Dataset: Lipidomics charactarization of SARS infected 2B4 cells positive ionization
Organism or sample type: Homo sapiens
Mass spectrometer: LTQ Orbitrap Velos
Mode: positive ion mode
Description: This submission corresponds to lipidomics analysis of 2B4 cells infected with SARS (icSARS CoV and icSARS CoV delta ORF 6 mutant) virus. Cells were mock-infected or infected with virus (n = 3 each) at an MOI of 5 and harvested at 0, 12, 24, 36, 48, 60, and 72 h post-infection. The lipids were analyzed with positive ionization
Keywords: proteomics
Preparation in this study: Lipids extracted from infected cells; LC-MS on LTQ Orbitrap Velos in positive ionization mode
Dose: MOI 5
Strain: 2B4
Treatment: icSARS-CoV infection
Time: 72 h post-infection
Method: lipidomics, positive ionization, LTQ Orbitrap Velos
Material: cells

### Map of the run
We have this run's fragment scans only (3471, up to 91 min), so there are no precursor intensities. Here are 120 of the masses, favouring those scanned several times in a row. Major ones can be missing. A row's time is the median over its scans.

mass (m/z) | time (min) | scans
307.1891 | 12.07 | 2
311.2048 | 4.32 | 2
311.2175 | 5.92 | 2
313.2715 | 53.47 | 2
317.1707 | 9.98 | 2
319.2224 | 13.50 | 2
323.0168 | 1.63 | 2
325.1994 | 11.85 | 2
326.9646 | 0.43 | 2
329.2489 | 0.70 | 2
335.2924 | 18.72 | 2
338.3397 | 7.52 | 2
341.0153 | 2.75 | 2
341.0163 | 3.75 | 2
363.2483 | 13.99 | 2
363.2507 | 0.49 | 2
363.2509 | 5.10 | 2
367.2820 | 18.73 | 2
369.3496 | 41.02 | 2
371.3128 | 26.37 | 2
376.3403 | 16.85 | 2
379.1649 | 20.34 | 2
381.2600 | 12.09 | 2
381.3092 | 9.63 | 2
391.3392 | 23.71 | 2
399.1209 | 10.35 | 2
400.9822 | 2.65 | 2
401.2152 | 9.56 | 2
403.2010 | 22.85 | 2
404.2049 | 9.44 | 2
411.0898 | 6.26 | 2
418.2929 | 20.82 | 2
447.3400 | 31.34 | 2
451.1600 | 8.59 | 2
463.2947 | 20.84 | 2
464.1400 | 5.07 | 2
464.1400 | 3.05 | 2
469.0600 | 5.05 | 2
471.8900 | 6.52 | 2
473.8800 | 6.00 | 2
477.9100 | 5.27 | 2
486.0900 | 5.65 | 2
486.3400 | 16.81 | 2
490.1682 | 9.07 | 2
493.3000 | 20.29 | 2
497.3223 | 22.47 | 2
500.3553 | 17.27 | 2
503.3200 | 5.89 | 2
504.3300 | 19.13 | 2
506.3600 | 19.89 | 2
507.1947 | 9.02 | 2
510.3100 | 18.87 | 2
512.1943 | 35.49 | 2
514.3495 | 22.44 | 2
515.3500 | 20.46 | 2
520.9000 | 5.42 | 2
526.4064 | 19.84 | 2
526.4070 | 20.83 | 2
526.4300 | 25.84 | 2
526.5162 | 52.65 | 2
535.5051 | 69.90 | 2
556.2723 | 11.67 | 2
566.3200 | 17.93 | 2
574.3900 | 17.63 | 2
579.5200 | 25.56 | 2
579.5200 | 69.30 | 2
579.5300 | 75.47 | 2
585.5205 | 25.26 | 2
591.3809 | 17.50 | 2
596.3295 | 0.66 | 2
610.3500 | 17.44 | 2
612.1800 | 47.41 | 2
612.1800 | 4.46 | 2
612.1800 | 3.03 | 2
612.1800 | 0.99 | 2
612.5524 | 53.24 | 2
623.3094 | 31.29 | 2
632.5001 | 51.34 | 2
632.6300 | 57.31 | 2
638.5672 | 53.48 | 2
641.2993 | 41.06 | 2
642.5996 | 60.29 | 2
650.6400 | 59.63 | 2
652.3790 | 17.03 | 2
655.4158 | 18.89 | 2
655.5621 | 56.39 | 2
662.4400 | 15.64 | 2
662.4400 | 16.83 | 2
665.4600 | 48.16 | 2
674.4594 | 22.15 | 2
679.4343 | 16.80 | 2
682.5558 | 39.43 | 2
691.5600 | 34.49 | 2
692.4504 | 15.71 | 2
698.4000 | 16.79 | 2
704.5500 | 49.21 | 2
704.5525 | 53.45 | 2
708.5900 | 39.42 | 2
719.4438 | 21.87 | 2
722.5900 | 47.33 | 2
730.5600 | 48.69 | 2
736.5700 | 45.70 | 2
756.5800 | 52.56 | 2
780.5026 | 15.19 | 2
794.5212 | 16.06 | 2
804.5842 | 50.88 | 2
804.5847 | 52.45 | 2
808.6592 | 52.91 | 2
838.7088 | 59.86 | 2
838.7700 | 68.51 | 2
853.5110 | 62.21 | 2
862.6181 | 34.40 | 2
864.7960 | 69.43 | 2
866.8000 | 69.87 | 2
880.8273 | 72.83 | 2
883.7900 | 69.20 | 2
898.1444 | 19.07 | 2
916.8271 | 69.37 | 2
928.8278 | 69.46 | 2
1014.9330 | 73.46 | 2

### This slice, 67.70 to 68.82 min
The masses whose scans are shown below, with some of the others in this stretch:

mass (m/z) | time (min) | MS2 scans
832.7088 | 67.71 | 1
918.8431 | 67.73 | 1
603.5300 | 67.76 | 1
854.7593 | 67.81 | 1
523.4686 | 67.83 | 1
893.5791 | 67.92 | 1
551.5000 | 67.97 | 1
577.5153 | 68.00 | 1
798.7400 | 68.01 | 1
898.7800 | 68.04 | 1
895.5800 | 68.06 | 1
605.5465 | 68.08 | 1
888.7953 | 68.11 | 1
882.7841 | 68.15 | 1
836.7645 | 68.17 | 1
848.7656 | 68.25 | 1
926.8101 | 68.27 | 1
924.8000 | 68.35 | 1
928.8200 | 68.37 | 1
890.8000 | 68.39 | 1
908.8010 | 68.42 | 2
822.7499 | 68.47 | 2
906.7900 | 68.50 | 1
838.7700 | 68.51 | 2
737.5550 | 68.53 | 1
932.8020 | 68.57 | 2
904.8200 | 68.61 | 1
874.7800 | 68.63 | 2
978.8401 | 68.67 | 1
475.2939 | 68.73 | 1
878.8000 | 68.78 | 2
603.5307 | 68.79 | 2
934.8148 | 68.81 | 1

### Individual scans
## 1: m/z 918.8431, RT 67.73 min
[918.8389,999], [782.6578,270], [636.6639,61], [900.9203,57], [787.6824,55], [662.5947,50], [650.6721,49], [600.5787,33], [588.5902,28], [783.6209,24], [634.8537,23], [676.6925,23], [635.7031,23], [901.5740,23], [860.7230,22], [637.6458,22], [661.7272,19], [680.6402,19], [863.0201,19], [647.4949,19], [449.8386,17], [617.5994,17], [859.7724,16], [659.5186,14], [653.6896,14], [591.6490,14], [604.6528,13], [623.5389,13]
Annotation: Tentative composition C58H112NO6+.

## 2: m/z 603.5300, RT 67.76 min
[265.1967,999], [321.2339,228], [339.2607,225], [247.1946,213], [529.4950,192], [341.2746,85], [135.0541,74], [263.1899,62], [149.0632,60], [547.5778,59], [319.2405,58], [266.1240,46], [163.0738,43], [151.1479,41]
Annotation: Ion formula C39H71O4+; adduct and structure open. A better scan would help confirm this.

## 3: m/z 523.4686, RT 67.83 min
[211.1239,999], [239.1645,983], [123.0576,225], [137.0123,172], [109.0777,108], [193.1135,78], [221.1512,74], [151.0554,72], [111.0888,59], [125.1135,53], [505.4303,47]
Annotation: Ion formula C33H63O4+; adduct and structure open. A better scan would help confirm this.

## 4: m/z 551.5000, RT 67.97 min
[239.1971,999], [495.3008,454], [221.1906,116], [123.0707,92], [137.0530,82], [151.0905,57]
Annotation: Ion formula C35H67O4+; adduct and structure open. A better scan would help confirm this.

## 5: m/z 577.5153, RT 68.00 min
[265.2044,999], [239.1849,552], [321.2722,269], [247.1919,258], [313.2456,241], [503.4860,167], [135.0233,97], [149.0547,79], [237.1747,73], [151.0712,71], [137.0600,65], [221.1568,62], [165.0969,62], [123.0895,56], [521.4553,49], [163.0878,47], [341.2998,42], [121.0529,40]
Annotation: Tentative composition C37H69O4+. A better scan would help confirm this.

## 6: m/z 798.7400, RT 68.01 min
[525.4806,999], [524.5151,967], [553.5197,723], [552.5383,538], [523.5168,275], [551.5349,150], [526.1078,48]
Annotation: Tentative composition C49H98NO6+. What was isolated is the M+2 isotope of that ion.

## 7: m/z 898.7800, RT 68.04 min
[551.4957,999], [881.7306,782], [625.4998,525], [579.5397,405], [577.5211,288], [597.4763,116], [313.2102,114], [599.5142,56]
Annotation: Ion formula C55H105NNaO6+; adduct and structure open. Another ion of the same compound would help confirm this.

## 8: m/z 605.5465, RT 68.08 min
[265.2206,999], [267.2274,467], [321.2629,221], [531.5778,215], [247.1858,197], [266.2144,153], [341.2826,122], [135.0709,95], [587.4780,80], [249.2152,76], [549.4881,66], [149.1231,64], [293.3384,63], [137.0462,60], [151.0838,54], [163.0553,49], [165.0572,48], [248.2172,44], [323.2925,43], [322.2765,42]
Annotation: Ion formula C39H73O4+; adduct and structure open. A better scan would help confirm this.

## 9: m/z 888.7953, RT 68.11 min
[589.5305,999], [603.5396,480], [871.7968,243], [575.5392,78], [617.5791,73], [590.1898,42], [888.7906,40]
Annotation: Ion formula C56H106NO6+; adduct and structure open. A better scan would help confirm this.

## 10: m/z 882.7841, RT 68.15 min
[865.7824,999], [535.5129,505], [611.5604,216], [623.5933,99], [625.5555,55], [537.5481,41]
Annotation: Tentative composition C57H104NO5+.
Fragment ions:
- m/z 623.5933 C40H79O4+
- m/z 865.7824 C57H103NO4+•

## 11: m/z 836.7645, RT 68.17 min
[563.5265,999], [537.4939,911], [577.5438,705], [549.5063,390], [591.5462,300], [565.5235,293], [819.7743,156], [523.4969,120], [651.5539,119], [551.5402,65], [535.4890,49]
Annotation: Ion formula C52H102NO6+; adduct and structure open. A better scan would help confirm this.

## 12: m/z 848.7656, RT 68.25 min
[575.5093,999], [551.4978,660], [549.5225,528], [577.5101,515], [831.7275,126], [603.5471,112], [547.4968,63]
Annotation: Ion formula C53H102NO6+; adduct and structure open. Likely class: Glycerolipids.
Fragment ions:
- m/z 549.5225 C36H69O3+

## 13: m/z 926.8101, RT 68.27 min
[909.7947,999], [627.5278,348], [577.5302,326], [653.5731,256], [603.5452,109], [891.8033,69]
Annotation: Tentative composition C59H108NO6+. A better scan would help confirm this.

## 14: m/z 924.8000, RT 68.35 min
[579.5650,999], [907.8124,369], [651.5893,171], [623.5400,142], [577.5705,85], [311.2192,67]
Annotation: Tentative composition C59H106NO6+. Much of the strong signal is not assigned to this ion.

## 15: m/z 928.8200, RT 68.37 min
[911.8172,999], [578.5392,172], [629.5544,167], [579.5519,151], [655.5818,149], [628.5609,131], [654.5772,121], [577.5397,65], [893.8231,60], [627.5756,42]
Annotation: Tentative composition C59H108NO6+. What was isolated is the M+2 isotope of that ion.

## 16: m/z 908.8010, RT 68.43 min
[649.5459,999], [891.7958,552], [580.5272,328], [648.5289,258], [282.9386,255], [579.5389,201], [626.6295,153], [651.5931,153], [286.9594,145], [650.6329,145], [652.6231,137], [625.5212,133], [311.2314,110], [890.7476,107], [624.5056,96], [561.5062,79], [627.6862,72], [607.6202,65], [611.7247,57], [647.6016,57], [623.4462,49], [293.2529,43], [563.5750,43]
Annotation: Tentative composition C59H106NO5+. A better scan would help confirm this.

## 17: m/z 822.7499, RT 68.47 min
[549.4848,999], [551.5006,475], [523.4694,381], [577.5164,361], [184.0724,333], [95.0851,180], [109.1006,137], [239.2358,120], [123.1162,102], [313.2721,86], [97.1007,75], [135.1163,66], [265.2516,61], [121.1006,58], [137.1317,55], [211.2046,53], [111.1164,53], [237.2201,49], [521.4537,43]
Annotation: Lipid: TG 48:1 (C51H96O6, [M+NH4]+). Only the total of carbons and double bonds is known.
Fragment ions:
- m/z 95.0851 C7H11+
- m/z 97.1007 C7H13+
- m/z 109.1006 C8H13+
- m/z 111.1164 C8H15+
- m/z 121.1006 C9H13+
- m/z 123.1162 C9H15+
- m/z 135.1163 C10H15+
- m/z 137.1317 C10H17+
- m/z 211.2046 C14H27O+
- m/z 237.2201 C16H29O+
- m/z 239.2358 C16H31O+
- m/z 265.2516 C18H33O+
- m/z 313.2721 C19H37O3+
- m/z 521.4537 C33H61O4+
- m/z 523.4694 C33H63O4+
- m/z 549.4848 C35H65O4+
- m/z 551.5006 C35H67O4+
- m/z 577.5164 C37H69O4+

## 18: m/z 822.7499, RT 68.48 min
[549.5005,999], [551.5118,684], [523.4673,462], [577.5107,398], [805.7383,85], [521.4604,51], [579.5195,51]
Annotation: Ion formula C51H100NO6+; adduct and structure open.

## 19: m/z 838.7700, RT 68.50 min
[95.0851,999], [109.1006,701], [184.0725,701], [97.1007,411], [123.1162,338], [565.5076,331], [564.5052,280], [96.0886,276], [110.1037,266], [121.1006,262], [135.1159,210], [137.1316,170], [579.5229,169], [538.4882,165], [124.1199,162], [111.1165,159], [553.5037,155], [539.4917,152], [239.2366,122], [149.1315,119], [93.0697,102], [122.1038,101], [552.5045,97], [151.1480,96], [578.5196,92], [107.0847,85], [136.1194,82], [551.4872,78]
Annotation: Small ions: 151.1480 C11H19+, 149.1315 C11H17+, 137.1316 C10H17+, 135.1159 C10H15+, 123.1162 C9H15+, 121.1006 C9H13+, 111.1165 C8H15+, 109.1006 C8H13+, 107.0847 C8H11+, 97.1007 C7H13+, 95.0851 C7H11+, 93.0697 C7H9+. Formula: undetermined. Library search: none.

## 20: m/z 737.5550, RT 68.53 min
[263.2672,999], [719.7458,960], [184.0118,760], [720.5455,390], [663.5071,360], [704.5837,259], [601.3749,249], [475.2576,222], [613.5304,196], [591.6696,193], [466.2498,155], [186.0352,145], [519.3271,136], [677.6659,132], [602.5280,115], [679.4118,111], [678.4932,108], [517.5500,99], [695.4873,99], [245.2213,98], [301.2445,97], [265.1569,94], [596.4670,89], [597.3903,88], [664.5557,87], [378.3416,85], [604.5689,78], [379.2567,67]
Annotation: Tentative composition C42H78N2O6P+. A better scan would help confirm this. Much of the strong signal is not assigned to this ion.

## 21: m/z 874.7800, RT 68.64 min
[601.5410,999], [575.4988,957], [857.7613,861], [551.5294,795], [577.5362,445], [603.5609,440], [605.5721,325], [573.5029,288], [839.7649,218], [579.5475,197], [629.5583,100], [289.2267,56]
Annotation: Ion formula C55H104NO6+; adduct and structure open.

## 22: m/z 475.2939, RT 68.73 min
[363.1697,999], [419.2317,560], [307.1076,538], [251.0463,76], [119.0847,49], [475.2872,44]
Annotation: C28H44O4P+; most likely C28H43O4P as [M+H]+. No structure assigned. Likely class: Organic phosphoric acids and derivatives.
Chance of each structure for C28H43O4P [M+H]+:
- bis(2,4-ditert-butylphenyl) hydrogen phosphate, CC(C)(C)c1ccc(OP(=O)(O)Oc2ccc(C(C)(C)C)cc2C(C)(C)C)c(C(C)(C)C)c1 0.35
- other 0.65
Fragment ions:
- m/z 119.0847 C9H11+
- m/z 251.0463 C12H12O4P+
- m/z 307.1076 C16H20O4P+
- m/z 363.1697 C20H28O4P+
- m/z 419.2317 C24H36O4P+

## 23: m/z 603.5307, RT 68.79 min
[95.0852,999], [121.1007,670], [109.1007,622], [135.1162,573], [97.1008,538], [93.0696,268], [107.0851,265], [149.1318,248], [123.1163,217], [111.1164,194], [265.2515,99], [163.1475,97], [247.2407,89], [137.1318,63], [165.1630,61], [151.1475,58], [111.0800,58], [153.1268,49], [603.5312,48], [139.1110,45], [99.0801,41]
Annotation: C39H71O4+; most likely C39H72O5 as [M+H-H2O]+. No structure assigned. Likely class: Glycerolipids.
Fragment ions:
- m/z 93.0696 C7H9+
- m/z 95.0852 C7H11+
- m/z 97.1008 C7H13+
- m/z 99.0801 C6H11O+
- m/z 107.0851 C8H11+
- m/z 109.1007 C8H13+
- m/z 111.0800 C7H11O+
- m/z 111.1164 C8H15+
- m/z 121.1007 C9H13+
- m/z 123.1163 C9H15+
- m/z 135.1162 C10H15+
- m/z 137.1318 C10H17+
- m/z 139.1110 C9H15O+
- m/z 149.1318 C11H17+
- m/z 151.1475 C11H19+
- m/z 153.1268 C10H17O+
- m/z 163.1475 C12H19+
- m/z 165.1630 C12H21+
- m/z 247.2407 C18H31+
- m/z 265.2515 C18H33O+
- m/z 603.5312 C39H71O4+ precursor

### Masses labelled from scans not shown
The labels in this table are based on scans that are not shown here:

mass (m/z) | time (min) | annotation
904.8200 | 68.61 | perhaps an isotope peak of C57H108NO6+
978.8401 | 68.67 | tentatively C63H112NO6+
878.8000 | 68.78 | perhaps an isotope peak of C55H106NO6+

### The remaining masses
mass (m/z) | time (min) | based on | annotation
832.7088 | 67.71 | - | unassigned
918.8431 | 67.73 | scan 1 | tentatively C58H112NO6+
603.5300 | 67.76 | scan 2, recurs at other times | probably C39H71O4+ (perhaps background, or a peak's tail)
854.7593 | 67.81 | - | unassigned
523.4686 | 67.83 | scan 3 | probably C33H63O4+
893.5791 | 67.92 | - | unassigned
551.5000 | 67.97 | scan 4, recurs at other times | probably C35H67O4+ (perhaps background, or a peak's tail)
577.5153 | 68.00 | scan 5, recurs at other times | tentatively C37H69O4+ (perhaps background, or a peak's tail)
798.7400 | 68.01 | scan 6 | perhaps an isotope peak of C49H98NO6+
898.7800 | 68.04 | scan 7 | probably C55H105NNaO6+
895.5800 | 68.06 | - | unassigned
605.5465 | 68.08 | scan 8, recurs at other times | probably C39H73O4+ (perhaps background, or a peak's tail)
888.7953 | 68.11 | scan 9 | probably C56H106NO6+
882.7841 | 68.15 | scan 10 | tentatively C57H104NO5+
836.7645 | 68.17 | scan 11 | probably C52H102NO6+
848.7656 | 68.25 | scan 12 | C53H102NO6+
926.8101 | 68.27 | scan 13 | tentatively C59H108NO6+
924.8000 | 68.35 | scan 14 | tentatively C59H106NO6+ (the spectrum may be mixed)
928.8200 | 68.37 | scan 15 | perhaps an isotope peak of C59H108NO6+
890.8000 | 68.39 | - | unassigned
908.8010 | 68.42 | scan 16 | tentatively C59H106NO5+
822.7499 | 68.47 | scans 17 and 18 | TG 48:1, C51H96O6 [M+NH4]+
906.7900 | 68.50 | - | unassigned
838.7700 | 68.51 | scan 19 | unassigned
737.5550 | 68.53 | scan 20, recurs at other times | tentatively C42H78N2O6P+ (the spectrum may be mixed) (perhaps background, or a peak's tail)
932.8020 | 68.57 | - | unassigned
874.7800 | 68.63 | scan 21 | probably C55H104NO6+
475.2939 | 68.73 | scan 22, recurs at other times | probably C28H43O4P [M+H]+ (perhaps background, or a peak's tail)
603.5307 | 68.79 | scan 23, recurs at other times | probably C39H72O5 [M+H-H2O]+ (perhaps background, or a peak's tail)
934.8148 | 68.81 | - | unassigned